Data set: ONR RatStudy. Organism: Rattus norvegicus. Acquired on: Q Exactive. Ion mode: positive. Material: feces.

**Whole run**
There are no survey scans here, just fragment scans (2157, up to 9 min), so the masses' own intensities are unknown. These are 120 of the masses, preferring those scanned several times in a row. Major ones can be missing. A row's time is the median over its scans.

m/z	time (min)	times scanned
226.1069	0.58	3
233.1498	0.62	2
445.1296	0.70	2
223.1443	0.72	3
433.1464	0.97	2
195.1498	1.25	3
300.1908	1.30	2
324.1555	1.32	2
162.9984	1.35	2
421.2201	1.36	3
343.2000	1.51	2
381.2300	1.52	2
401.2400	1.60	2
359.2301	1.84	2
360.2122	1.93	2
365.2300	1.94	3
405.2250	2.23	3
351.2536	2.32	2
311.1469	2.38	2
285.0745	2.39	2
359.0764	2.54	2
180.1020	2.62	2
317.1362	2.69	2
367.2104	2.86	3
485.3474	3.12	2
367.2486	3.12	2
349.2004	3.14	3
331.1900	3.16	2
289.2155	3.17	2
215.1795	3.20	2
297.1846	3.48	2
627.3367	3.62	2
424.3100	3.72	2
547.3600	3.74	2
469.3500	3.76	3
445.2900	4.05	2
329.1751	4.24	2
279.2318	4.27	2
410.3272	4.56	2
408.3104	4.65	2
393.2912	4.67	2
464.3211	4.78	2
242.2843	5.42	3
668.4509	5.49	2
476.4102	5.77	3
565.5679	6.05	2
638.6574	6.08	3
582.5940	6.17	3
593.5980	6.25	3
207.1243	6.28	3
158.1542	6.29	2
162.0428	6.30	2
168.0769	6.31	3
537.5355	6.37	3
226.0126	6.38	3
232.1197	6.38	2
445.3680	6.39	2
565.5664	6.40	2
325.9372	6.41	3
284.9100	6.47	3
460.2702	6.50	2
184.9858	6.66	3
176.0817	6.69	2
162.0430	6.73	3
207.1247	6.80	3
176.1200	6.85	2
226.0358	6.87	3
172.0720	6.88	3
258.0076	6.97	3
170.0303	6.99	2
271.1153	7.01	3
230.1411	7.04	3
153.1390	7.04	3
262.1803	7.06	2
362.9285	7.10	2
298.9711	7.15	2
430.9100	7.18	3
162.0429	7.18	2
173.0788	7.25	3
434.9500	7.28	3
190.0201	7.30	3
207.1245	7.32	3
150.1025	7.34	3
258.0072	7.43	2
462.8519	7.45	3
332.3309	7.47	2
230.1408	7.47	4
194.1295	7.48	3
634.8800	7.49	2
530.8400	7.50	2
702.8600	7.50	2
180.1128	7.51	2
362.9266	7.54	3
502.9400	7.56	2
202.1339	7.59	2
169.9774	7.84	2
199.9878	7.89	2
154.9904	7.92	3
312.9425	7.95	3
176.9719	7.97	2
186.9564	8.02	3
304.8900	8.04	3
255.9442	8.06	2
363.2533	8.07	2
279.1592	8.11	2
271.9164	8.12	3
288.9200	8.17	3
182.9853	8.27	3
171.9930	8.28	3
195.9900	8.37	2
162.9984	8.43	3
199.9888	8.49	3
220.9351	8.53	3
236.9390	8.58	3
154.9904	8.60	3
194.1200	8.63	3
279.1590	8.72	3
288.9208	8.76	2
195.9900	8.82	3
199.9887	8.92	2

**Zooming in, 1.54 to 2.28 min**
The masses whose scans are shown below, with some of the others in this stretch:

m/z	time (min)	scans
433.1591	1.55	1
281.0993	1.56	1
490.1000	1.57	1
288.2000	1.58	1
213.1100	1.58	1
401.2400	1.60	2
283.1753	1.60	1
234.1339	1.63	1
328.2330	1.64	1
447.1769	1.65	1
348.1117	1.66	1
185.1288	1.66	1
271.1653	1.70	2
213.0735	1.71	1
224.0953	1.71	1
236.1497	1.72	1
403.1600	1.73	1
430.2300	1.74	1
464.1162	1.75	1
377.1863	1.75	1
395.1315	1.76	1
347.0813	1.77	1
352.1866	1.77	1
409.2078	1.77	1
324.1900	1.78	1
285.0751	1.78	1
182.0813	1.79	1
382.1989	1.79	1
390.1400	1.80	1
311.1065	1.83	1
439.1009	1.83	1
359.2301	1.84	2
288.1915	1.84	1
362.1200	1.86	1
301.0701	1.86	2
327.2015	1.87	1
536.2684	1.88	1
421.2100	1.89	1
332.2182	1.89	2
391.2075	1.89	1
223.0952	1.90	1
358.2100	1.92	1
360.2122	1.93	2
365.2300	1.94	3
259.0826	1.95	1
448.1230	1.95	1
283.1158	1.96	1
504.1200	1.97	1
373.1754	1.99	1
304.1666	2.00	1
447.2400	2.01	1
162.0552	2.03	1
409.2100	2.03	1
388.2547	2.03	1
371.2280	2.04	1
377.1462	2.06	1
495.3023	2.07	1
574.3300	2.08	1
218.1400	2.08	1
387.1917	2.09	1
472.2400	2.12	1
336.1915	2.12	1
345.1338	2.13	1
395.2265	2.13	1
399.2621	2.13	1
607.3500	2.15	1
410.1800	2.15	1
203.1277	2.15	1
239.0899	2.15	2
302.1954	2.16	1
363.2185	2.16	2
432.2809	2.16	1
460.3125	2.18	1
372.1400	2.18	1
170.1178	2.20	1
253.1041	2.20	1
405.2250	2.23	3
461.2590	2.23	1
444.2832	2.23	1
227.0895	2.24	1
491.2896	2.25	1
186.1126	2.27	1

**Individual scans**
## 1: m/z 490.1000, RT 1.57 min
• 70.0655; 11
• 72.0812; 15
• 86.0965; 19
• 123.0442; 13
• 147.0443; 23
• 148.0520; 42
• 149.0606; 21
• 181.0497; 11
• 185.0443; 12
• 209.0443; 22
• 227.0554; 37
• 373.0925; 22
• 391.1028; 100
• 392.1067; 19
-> Low-mass fragments fit 86.0965 C5H12N+, 72.0812 C4H10N+, 70.0655 C4H8N+. Candidate ion formulas, none certain: C22H20NO12+, score 0.32. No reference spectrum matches.

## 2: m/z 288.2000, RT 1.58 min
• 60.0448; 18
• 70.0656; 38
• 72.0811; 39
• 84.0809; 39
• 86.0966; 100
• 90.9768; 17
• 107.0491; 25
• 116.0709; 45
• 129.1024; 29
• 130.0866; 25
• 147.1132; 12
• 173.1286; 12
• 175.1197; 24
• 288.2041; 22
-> Low-mass fragments fit 130.0866 C6H12NO2+, 116.0709 C5H10NO2+, 86.0966 C5H12N+, 84.0809 C5H10N+, 72.0811 C4H10N+, 70.0656 C4H8N+, 60.0448 C2H6NO+. Formula: undetermined. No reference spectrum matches.

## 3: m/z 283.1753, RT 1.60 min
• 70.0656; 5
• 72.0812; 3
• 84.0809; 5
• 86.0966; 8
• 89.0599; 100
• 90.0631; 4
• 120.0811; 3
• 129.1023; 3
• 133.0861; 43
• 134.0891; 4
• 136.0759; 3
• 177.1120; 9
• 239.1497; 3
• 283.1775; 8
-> C12H26O7, seen as [M+H]+. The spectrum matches Hexaethylene glycol, OCCOCCOCCOCCOCCOCCO (MSI level 2). Belongs to Organooxygen compounds.
Assigned peaks: 89.0599: C4H9O2+ from *CCOCCO; 133.0861: C6H13O3+ from *CCOCCOCCO; 177.1120: C8H17O4+ from *CCOCCOCCOCCO; 239.1497: C10H23O6+ (C2H4O lost); 283.1775: precursor

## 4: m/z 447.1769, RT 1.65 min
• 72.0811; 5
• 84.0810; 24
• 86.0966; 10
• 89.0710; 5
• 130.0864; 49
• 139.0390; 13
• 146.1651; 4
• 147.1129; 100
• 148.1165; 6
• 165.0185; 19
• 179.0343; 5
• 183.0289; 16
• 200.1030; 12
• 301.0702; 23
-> Likely formula C22H26N2O8 ([M+H]+, ion C22H27N2O8+).
Assigned peaks: 72.0811: C4H10N+; 84.0810: C5H10N+; 86.0966: C5H12N+; 89.0710: C3H9N2O+; 130.0864: C6H12NO2+; 139.0390: C7H7O3+; 147.1129: C6H15N2O2+; 165.0185: C8H5O4+; 179.0343: C9H7O4+; 183.0289: C8H7O5+; 301.0702: C16H13O6+

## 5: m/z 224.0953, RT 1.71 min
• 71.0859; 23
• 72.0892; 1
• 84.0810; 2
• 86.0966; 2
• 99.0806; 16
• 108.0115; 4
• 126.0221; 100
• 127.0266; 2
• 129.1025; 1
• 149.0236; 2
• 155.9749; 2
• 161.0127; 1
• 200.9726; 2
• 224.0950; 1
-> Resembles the [M+H]+ spectrum of Tau-C5:0 (CCCCC(=O)NCCS(=O)(=O)O, m/z 210.0795); the precursor differs by +CH2. (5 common, 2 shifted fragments) That gives C8H17NO4S ([M+H]+). Most simply one more CH2 (methylated form or homolog), position undetermined.
Assigned peaks: 71.0859: C5H11+; 84.0810: C5H10N+; 86.0966: C5H12N+; 99.0806: C6H11O+; 108.0115: C2H6NO2S+; 126.0221: C2H8NO3S+ (C6H10O lost); 224.0950: precursor

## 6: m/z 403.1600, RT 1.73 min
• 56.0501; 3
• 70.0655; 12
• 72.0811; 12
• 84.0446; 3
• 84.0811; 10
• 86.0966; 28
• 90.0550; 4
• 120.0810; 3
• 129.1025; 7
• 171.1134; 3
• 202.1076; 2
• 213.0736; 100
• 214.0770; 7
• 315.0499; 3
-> Low-mass fragments fit 86.0966 C5H12N+, 84.0811 C5H10N+, 72.0811 C4H10N+, 70.0655 C4H8N+. Formula: undetermined. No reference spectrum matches.

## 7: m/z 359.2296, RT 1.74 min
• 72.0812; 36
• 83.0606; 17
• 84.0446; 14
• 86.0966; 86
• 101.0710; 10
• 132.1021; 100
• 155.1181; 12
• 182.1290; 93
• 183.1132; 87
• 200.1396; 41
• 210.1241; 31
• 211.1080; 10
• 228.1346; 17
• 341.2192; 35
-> [M+H]+ of C16H30N4O5; a weak lead is Gln-Val-Leu, CC(C)CC(NC(=O)C(NC(=O)C(N)CCC(N)=O)C(C)C)C(=O)O or something close to it.
Structure candidates for C16H30N4O5 [M+H]+, most likely first: Gln-Val-Leu, CC(C)CC(NC(=O)C(NC(=O)C(N)CCC(N)=O)C(C)C)C(=O)O: 33%; Gln-Val-Ile, CCC(C)C(NC(=O)C(NC(=O)C(N)CCC(N)=O)C(C)C)C(=O)O: 12%; something else: 55%
Assigned peaks: 72.0812: C4H10N+; 83.0606: C4H7N2+; 84.0446: C4H6NO+; 86.0966: C5H12N+; 101.0710: C4H9N2O+; 132.1021: C6H14NO2+; 155.1181: C8H15N2O+; 182.1290: C9H16N3O+; 183.1132: C9H15N2O2+; 200.1396: C9H18N3O2+; 210.1241: C10H16N3O2+; 211.1080: C10H15N2O3+; 228.1346: C10H18N3O3+; 341.2192: C16H29N4O4+ (H2O lost)

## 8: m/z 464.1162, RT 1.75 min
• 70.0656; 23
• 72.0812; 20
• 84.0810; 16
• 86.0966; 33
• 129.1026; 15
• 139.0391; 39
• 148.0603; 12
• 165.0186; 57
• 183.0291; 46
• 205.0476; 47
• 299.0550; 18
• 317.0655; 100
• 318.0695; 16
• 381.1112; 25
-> Low-mass fragments fit 129.1026 C6H13N2O+, 86.0966 C5H12N+, 84.0810 C5H10N+, 72.0812 C4H10N+, 70.0656 C4H8N+. Candidate ion formulas, none certain: C17H26N3O8S2+, score 0.09. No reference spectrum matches.

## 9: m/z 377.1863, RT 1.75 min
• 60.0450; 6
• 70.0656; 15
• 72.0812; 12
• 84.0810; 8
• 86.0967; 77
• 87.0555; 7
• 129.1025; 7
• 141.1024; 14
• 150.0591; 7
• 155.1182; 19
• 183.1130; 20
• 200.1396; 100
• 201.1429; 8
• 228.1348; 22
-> [M+H]+ of C15H28N4O5S; a weak lead is Ile-Asn-Met, CCC(C)C(N)C(=O)NC(CC(N)=O)C(=O)NC(CCSC)C(=O)O or something close to it. Class: Polypeptides.
Assigned peaks: 60.0450: C2H6NO+; 70.0656: C4H8N+; 72.0812: C4H10N+; 84.0810: C5H10N+; 86.0967: C5H12N+; 87.0555: C3H7N2O+; 129.1025: C6H13N2O+; 141.1024: C7H13N2O+; 150.0591: C5H12NO2S+; 155.1182: C8H15N2O+; 183.1130: C9H15N2O2+; 200.1396: C9H18N3O2+; 228.1348: C10H18N3O3+

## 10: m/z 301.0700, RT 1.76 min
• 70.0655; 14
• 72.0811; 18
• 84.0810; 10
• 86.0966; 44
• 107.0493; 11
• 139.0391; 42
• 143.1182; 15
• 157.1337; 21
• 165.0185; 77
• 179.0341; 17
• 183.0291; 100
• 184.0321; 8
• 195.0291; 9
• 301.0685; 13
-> Low-mass fragments fit 86.0966 C5H12N+, 84.0810 C5H10N+, 72.0811 C4H10N+, 70.0655 C4H8N+. Formula: undetermined. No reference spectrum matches.

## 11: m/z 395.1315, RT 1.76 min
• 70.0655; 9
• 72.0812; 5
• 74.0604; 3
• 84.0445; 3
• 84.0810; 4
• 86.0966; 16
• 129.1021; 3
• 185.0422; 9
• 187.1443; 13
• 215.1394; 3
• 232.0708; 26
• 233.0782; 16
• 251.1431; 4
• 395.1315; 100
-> Losses from the precursor: C6H10O5 to 233.0782. Low-mass fragments fit 86.0966 C5H12N+, 84.0810 C5H10N+, 84.0445 C4H6NO+, 74.0604 C3H8NO+, 72.0812 C4H10N+, 70.0655 C4H8N+. Formula: undetermined. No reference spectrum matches.

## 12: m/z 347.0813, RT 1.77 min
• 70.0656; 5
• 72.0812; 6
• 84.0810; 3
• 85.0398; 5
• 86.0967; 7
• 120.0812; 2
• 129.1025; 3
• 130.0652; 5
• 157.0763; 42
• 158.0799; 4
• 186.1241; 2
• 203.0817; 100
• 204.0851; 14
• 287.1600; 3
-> Low-mass fragments fit 157.0763 C10H9N2+, 130.0652 C9H8N+, 86.0967 C5H12N+, 72.0812 C4H10N+, 70.0656 C4H8N+. Candidate ion formulas, none certain: C15H15N4O4S+, score 0.38. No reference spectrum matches.

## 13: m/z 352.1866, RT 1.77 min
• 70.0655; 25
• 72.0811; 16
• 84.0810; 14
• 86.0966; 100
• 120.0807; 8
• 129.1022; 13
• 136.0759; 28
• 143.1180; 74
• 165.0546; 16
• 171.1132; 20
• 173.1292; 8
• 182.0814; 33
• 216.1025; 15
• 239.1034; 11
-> Likely formula C17H25N3O5 ([M+H]+, ion C17H26N3O5+).
Structure candidates for C17H25N3O5 [M+H]+, most likely first: Gly-Leu-Tyr, CC(C)CC(NC(=O)CN)C(=O)NC(Cc1ccc(O)cc1)C(=O)O: 7%; Gly-Ile-Tyr, CCC(C)C(NC(=O)CN)C(=O)NC(Cc1ccc(O)cc1)C(=O)O: 6%; Ile-Gly-Tyr, CCC(C)C(N)C(=O)NCC(=O)NC(Cc1ccc(O)cc1)C(=O)O: 6%; Leu-Gly-Tyr, CC(C)CC(N)C(=O)NCC(=O)NC(Cc1ccc(O)cc1)C(=O)O: 5%; something else: 76%
Assigned peaks: 70.0655: C4H8N+; 72.0811: C4H10N+; 84.0810: C5H10N+; 86.0966: C5H12N+; 120.0807: C8H10N+; 129.1022: C6H13N2O+; 136.0759: C8H10NO+; 143.1180: C7H15N2O+; 165.0546: C9H9O3+; 171.1132: C8H15N2O2+; 173.1292: C8H17N2O2+; 182.0814: C9H12NO3+; 216.1025: C13H14NO2+; 239.1034: C11H15N2O4+

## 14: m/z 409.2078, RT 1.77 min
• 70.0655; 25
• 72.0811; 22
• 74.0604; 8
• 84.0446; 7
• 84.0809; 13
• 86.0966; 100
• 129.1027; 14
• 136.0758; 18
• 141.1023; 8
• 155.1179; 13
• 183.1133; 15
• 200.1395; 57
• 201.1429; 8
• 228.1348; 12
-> [M+H]+ of C19H28N4O6; a weak lead is Asn-Ile-Tyr, CCC(C)C(NC(=O)C(N)CC(N)=O)C(=O)NC(Cc1ccc(O)cc1)C(=O)O or something close to it. Class: Polypeptides.
Structure candidates for C19H28N4O6 [M+H]+, most likely first: Asn-Ile-Tyr, CCC(C)C(NC(=O)C(N)CC(N)=O)C(=O)NC(Cc1ccc(O)cc1)C(=O)O: 18%; Asn-Leu-Tyr, CC(C)CC(NC(=O)C(N)CC(N)=O)C(=O)NC(Cc1ccc(O)cc1)C(=O)O: 4%; Ile-Asn-Tyr, CCC(C)C(N)C(=O)NC(CC(N)=O)C(=O)NC(Cc1ccc(O)cc1)C(=O)O: 4%; something else: 74%
Assigned peaks: 70.0655: C4H8N+; 72.0811: C4H10N+; 74.0604: C3H8NO+; 84.0446: C4H6NO+; 84.0809: C5H10N+; 86.0966: C5H12N+; 129.1027: C6H13N2O+; 136.0758: C8H10NO+; 141.1023: C7H13N2O+; 155.1179: C8H15N2O+; 183.1133: C9H15N2O2+; 200.1395: C9H18N3O2+; 228.1348: C10H18N3O3+

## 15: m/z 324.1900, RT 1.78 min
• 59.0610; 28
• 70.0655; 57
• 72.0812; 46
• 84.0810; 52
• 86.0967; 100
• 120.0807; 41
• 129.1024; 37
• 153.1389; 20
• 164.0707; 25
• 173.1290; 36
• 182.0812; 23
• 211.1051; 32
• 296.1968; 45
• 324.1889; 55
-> Likely formula C14H27N3O4 ([M+Na]+, ion C14H27N3NaO4+). This ion alone may not settle the call.
Assigned peaks: 59.0610: C2H7N2+; 70.0655: C4H8N+; 72.0812: C4H10N+; 84.0810: C5H10N+; 86.0967: C5H12N+; 120.0807: C8H10N+; 129.1024: C6H13N2O+; 153.1389: C9H17N2+; 164.0707: C9H10NO2+; 173.1290: C8H17N2O2+; 182.0812: C9H12NO3+; 211.1051: C8H16N2NaO3+; 324.1889: precursor

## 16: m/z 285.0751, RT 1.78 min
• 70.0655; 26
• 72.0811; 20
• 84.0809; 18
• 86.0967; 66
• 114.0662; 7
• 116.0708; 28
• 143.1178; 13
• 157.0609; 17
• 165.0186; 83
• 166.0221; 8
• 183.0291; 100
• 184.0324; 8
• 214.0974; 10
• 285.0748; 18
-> Low-mass fragments fit 157.0609 C6H9N2O3+, 116.0708 C5H10NO2+, 86.0967 C5H12N+, 84.0809 C5H10N+, 72.0811 C4H10N+, 70.0655 C4H8N+. Formula: undetermined. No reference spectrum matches.

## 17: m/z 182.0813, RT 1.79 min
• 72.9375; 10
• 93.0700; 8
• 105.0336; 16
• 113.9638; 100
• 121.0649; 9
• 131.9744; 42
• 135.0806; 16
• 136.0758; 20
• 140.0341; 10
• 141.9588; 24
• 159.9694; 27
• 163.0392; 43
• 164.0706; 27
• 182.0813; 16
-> Likely formula C9H11NO3 ([M+H]+, ion C9H12NO3+). Much of the strong signal is not assigned to this ion.

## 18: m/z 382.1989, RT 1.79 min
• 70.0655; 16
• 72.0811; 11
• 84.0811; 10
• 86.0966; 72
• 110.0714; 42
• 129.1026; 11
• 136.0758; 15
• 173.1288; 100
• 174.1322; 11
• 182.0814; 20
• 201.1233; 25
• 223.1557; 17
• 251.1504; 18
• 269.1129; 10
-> Likely formula C18H27N3O6 ([M+H]+, ion C18H28N3O6+). Class: Polypeptides.
Assigned peaks: 70.0655: C4H8N+; 72.0811: C4H10N+; 84.0811: C5H10N+; 86.0966: C5H12N+; 110.0714: C5H8N3+; 129.1026: C6H13N2O+; 136.0758: C8H10NO+; 173.1288: C8H17N2O2+; 182.0814: C9H12NO3+; 201.1233: C9H17N2O3+; 223.1557: C10H23O5+; 251.1504: C11H23O6+; 269.1129: C12H17N2O5+

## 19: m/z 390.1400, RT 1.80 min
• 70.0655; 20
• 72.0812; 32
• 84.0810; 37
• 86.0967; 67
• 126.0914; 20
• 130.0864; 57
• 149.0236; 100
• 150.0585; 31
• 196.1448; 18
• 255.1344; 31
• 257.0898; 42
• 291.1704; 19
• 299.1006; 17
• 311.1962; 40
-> Appears at about the same time as scan 13, and the two masses fit one molecule, C17H25N3O5, as [M+H]+ there and [M+K]+ here. Going by this scan only: Low-mass fragments fit 86.0967 C5H12N+, 84.0810 C5H10N+, 72.0812 C4H10N+, 70.0655 C4H8N+. Candidate ion formulas, none certain: C13H26N3NaO7P+, score 0.08. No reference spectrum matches.

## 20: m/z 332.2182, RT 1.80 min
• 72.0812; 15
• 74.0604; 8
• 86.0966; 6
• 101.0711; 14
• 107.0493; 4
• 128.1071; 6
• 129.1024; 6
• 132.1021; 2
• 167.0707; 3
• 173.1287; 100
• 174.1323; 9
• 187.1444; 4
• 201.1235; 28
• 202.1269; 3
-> Likely formula C15H29N3O5 ([M+H]+, ion C15H30N3O5+).
Structure candidates for C15H29N3O5 [M+H]+, most likely first: Thr-Val-Leu, CC(C)CC(NC(=O)C(NC(=O)C(N)C(C)O)C(C)C)C(=O)O: 20%; Thr-Val-Ile, CCC(C)C(NC(=O)C(NC(=O)C(N)C(C)O)C(C)C)C(=O)O: 14%; something else: 66%
Assigned peaks: 72.0812: C4H10N+; 74.0604: C3H8NO+; 86.0966: C5H12N+; 101.0711: C4H9N2O+; 128.1071: C7H14NO+; 129.1024: C6H13N2O+; 173.1287: C8H17N2O2+; 187.1444: C9H19N2O2+; 201.1235: C9H17N2O3+

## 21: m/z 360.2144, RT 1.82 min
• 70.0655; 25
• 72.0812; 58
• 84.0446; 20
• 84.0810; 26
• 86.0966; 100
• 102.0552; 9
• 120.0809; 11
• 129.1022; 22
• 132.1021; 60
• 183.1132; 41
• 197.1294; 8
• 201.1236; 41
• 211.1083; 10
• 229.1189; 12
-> [M+H]+ of C16H29N3O6; a weak lead is Glu-Val-Ile, CCC(C)C(NC(=O)C(NC(=O)C(N)CCC(=O)O)C(C)C)C(=O)O or something close to it.
Structure candidates for C16H29N3O6 [M+H]+, most likely first: Glu-Val-Ile, CCC(C)C(NC(=O)C(NC(=O)C(N)CCC(=O)O)C(C)C)C(=O)O: 25%; Glu-Val-Leu, CC(C)CC(NC(=O)C(NC(=O)C(N)CCC(=O)O)C(C)C)C(=O)O: 13%; something else: 62%
Assigned peaks: 70.0655: C4H8N+; 72.0812: C4H10N+; 84.0446: C4H6NO+; 84.0810: C5H10N+; 86.0966: C5H12N+; 102.0552: C4H8NO2+; 120.0809: C8H10N+; 129.1022: C6H13N2O+; 132.1021: C6H14NO2+; 183.1132: C9H15N2O2+; 197.1294: C10H17N2O2+; 201.1236: C9H17N2O3+; 211.1083: C10H15N2O3+; 229.1189: C10H17N2O4+

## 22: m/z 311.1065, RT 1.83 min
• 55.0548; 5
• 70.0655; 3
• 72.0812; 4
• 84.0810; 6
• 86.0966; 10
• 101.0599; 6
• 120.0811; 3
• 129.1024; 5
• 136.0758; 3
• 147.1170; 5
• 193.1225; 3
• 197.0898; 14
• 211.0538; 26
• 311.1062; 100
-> Low-mass fragments fit 147.1170 C11H15+, 120.0811 C8H10N+, 86.0966 C5H12N+, 84.0810 C5H10N+, 72.0812 C4H10N+, 70.0655 C4H8N+, 55.0548 C4H7+. Formula: undetermined. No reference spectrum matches.

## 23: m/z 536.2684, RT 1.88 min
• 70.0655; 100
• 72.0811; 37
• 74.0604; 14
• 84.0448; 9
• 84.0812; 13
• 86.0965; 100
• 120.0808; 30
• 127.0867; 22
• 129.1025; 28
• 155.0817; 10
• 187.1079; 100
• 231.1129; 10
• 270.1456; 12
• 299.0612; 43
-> Low-mass fragments fit 120.0808 C8H10N+, 86.0965 C5H12N+, 84.0812 C5H10N+, 84.0448 C4H6NO+, 74.0604 C3H8NO+, 72.0811 C4H10N+, 70.0655 C4H8N+. Formula: undetermined. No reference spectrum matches.

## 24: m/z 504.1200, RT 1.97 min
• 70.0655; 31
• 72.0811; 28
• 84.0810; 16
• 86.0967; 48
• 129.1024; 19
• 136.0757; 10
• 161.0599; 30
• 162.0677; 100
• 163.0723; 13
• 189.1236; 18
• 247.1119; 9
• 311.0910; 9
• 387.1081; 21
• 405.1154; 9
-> Low-mass fragments fit 86.0967 C5H12N+, 84.0810 C5H10N+, 72.0811 C4H10N+, 70.0655 C4H8N+. Formula: undetermined. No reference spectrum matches.

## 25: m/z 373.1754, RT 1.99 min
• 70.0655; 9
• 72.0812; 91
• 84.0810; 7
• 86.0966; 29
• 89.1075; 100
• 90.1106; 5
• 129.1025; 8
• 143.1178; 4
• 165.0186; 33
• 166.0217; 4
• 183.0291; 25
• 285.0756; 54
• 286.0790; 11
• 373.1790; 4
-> Likely formula C20H24N2O5 ([M+H]+, ion C20H25N2O5+). Class: Flavonoids.
Structure candidates for C20H24N2O5 [M+H]+, most likely first: NCCCCNCc1c(O)cc2c(c1O)C(=O)CC(c1ccc(O)cc1)O2 (in silico): 12%; something else: 88%
Assigned peaks: 70.0655: C4H8N+; 72.0812: C4H10N+; 84.0810: C5H10N+; 86.0966: C5H12N+; 89.1075: C4H13N2+; 129.1025: C6H13N2O+; 143.1178: C7H15N2O+; 165.0186: C8H5O4+; 183.0291: C8H7O5+; 285.0756: C16H13O5+ (C4H12N2 lost); 373.1790: precursor

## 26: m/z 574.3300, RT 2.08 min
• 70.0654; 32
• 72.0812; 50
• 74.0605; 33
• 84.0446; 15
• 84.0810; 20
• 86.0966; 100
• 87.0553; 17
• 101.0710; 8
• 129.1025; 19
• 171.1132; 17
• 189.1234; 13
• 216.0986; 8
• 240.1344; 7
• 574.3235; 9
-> Low-mass fragments fit 101.0710 C4H9N2O+, 87.0553 C3H7N2O+, 86.0966 C5H12N+, 84.0810 C5H10N+, 84.0446 C4H6NO+, 74.0605 C3H8NO+, 72.0812 C4H10N+, 70.0654 C4H8N+. Formula: undetermined. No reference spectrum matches.

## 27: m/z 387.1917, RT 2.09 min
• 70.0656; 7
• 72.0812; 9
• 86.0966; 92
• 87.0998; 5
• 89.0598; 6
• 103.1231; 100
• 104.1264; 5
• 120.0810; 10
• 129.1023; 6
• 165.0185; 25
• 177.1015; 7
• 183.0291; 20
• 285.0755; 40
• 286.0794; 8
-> Ion formula probably C21H27N2O5+.
Assigned peaks: 70.0656: C4H8N+; 72.0812: C4H10N+; 86.0966: C5H12N+; 103.1231: C5H15N2+; 120.0810: C8H10N+; 129.1023: C6H13N2O+; 165.0185: C8H5O4+; 177.1015: C10H13N2O+; 183.0291: C8H7O5+; 285.0755: C16H13O5+

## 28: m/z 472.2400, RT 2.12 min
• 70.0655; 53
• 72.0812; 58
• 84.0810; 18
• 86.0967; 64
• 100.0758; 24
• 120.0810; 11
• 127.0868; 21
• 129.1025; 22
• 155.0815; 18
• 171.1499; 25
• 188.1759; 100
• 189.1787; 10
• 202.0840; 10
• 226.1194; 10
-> Ion formula probably C20H34N5O8+. This spectrum alone may not be enough to confirm it.
Assigned peaks: 70.0655: C4H8N+; 72.0812: C4H10N+; 84.0810: C5H10N+; 86.0967: C5H12N+; 100.0758: C5H10NO+; 120.0810: C8H10N+; 127.0868: C6H11N2O+; 129.1025: C6H13N2O+; 155.0815: C7H11N2O2+; 171.1499: C9H19N2O+; 188.1759: C9H22N3O+; 226.1194: C10H16N3O3+

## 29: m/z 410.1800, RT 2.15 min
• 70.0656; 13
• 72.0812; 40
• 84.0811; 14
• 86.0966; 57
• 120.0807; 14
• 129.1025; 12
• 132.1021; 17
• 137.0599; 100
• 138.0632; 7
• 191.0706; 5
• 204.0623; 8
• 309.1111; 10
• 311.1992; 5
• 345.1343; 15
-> Ion formula probably C20H28NO8+. This scan alone may not settle the call.
Assigned peaks: 137.0599: C8H9O2+; 191.0706: C11H11O3+; 309.1111: C19H17O4+; 345.1343: C19H21O6+

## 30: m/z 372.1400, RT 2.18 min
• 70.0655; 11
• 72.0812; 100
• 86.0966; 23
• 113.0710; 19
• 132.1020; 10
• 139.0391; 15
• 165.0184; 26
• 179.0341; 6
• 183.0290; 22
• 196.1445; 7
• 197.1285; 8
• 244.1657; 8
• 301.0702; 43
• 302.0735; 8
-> Low-mass fragments fit 113.0710 C5H9N2O+, 86.0966 C5H12N+, 72.0812 C4H10N+, 70.0655 C4H8N+. Candidate ion formulas, none certain: C15H22N3O8+, score 0.23. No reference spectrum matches.

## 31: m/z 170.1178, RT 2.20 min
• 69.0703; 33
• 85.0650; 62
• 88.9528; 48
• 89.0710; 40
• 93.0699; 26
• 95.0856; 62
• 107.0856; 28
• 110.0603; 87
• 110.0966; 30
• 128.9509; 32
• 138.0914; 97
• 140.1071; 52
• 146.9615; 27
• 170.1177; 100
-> Ion formula C9H16NO2+; adduct and structure open.
Assigned peaks: 69.0703: C5H9+; 85.0650: C5H9O+ (C4H7NO lost); 93.0699: C7H9+ (C2H7NO2 lost); 95.0856: C7H11+ (C2H5NO2 lost); 107.0856: C8H11+ (CH5NO2 lost); 110.0603: C6H8NO+ (C3H8O lost); 110.0966: C7H12N+ (C2H4O2 lost); 138.0914: C8H12NO+ (CH4O lost); 140.1071: C8H14NO+ (CH2O lost); 170.1177: precursor

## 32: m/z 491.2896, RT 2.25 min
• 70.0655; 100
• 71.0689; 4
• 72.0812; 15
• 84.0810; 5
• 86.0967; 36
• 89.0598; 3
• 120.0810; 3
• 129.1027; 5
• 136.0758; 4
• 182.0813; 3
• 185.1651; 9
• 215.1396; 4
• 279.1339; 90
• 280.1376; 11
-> Likely formula C25H38N4O6 ([M+H]+, ion C25H39N4O6+).
Structure candidates for C25H38N4O6 [M+H]+, most likely first: CCC(C)C(N)C(=O)NC(C(=O)N1CCCC1C(=O)NC(Cc1ccc(O)cc1)C(=O)O)C(C)C (in silico): 8%; CCC(C)C(NC(=O)C(N)C(C)C)C(=O)N1CCCC1C(=O)NC(Cc1ccc(O)cc1)C(=O)O (in silico): 3%; something else: 89%
Assigned peaks: 70.0655: C4H8N+; 72.0812: C4H10N+; 84.0810: C5H10N+; 86.0967: C5H12N+; 129.1027: C6H13N2O+; 136.0758: C8H10NO+; 185.1651: C10H21N2O+; 215.1396: C10H19N2O3+; 279.1339: C14H19N2O4+

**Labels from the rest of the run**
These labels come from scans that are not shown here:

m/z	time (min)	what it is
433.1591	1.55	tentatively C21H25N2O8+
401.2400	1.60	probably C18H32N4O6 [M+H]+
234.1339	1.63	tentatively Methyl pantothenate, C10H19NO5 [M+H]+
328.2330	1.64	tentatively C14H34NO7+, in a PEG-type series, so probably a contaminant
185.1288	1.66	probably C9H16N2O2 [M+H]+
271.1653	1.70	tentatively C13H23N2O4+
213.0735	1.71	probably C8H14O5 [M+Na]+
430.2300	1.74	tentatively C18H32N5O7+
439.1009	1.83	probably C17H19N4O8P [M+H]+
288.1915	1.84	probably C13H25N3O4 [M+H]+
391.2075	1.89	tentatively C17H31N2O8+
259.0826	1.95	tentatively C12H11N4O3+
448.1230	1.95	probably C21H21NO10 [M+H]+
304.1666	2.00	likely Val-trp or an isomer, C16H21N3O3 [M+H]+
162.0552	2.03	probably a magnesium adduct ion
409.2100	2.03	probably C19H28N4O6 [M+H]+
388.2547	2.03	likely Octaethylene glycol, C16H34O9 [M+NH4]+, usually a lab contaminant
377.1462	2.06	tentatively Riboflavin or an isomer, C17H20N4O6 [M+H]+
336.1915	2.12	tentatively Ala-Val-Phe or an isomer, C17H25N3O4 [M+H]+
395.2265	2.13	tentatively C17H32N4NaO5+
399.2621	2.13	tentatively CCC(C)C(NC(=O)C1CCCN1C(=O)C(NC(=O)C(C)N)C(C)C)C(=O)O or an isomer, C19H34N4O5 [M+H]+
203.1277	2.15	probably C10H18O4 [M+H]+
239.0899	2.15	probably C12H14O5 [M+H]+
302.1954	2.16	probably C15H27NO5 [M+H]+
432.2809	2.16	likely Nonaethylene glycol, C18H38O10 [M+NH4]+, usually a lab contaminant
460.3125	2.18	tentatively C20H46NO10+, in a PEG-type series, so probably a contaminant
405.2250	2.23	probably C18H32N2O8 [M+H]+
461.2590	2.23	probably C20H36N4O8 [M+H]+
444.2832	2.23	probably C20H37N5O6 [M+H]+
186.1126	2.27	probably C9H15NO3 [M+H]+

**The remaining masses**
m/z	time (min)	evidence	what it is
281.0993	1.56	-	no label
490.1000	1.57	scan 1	no label
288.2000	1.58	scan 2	no label
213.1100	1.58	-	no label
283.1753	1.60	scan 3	putatively Hexaethylene glycol, C12H26O7 [M+H]+, usually a lab contaminant
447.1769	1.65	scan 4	probably C22H26N2O8 [M+H]+
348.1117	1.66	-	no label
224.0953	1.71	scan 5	probably C8H17NO4S [M+H]+
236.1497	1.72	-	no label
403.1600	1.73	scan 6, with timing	probably [2M+Na]+ of the molecule that gives 213.0735 (C8H14O5)
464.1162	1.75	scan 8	no label
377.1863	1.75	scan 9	tentatively Ile-Asn-Met or an isomer, C15H28N4O5S [M+H]+
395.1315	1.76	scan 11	no label
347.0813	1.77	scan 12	no label
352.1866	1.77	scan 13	probably C17H25N3O5 [M+H]+
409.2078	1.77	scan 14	tentatively Asn-Ile-Tyr or an isomer, C19H28N4O6 [M+H]+
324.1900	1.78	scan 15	probably C14H27N3O4 [M+Na]+
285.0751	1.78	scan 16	no label
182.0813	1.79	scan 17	probably C9H11NO3 [M+H]+ (the spectrum may be mixed)
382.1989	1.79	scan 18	probably C18H27N3O6 [M+H]+
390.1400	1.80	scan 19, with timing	probably [M+K]+ of the molecule that gives 352.1866 (C17H25N3O5)
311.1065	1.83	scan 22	no label
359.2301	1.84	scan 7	tentatively Gln-Val-Leu or an isomer, C16H30N4O5 [M+H]+
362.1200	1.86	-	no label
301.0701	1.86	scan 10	no label
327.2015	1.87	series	probably an ethoxylated polymer, one of a series with steps of C2H4O
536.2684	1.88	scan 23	no label
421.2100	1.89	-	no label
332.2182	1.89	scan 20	probably C15H29N3O5 [M+H]+
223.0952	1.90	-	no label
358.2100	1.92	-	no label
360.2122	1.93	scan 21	tentatively Glu-Val-Ile or an isomer, C16H29N3O6 [M+H]+
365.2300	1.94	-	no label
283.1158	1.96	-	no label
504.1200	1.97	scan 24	no label
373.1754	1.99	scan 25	probably C20H24N2O5 [M+H]+
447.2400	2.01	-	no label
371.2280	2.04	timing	probably [M+H]+ of the molecule that gives 388.2547 (likely Octaethylene glycol), usually a lab contaminant
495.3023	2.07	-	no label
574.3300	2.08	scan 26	no label
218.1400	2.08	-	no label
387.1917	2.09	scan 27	tentatively C21H27N2O5+
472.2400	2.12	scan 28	tentatively C20H34N5O8+
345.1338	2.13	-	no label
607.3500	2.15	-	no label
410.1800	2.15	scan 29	tentatively C20H28NO8+
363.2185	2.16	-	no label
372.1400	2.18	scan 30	no label
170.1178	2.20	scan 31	C9H16NO2+
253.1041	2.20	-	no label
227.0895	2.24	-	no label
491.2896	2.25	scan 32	probably C25H38N4O6 [M+H]+

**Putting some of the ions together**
- At 1.71 min, 2 masses probably come from one molecule, C8H14O5: 213.0735 [M+Na]+ and 403.1600 [2M+Na]+.
- At 1.77 min, 2 masses probably come from one molecule, C17H25N3O5: 352.1866 [M+H]+ and 390.1400 [M+K]+.
- At 2.03 min, 2 masses probably come from one molecule, likely Octaethylene glycol (C16H34O9), usually a lab contaminant: 388.2547 [M+NH4]+ and 371.2280 [M+H]+.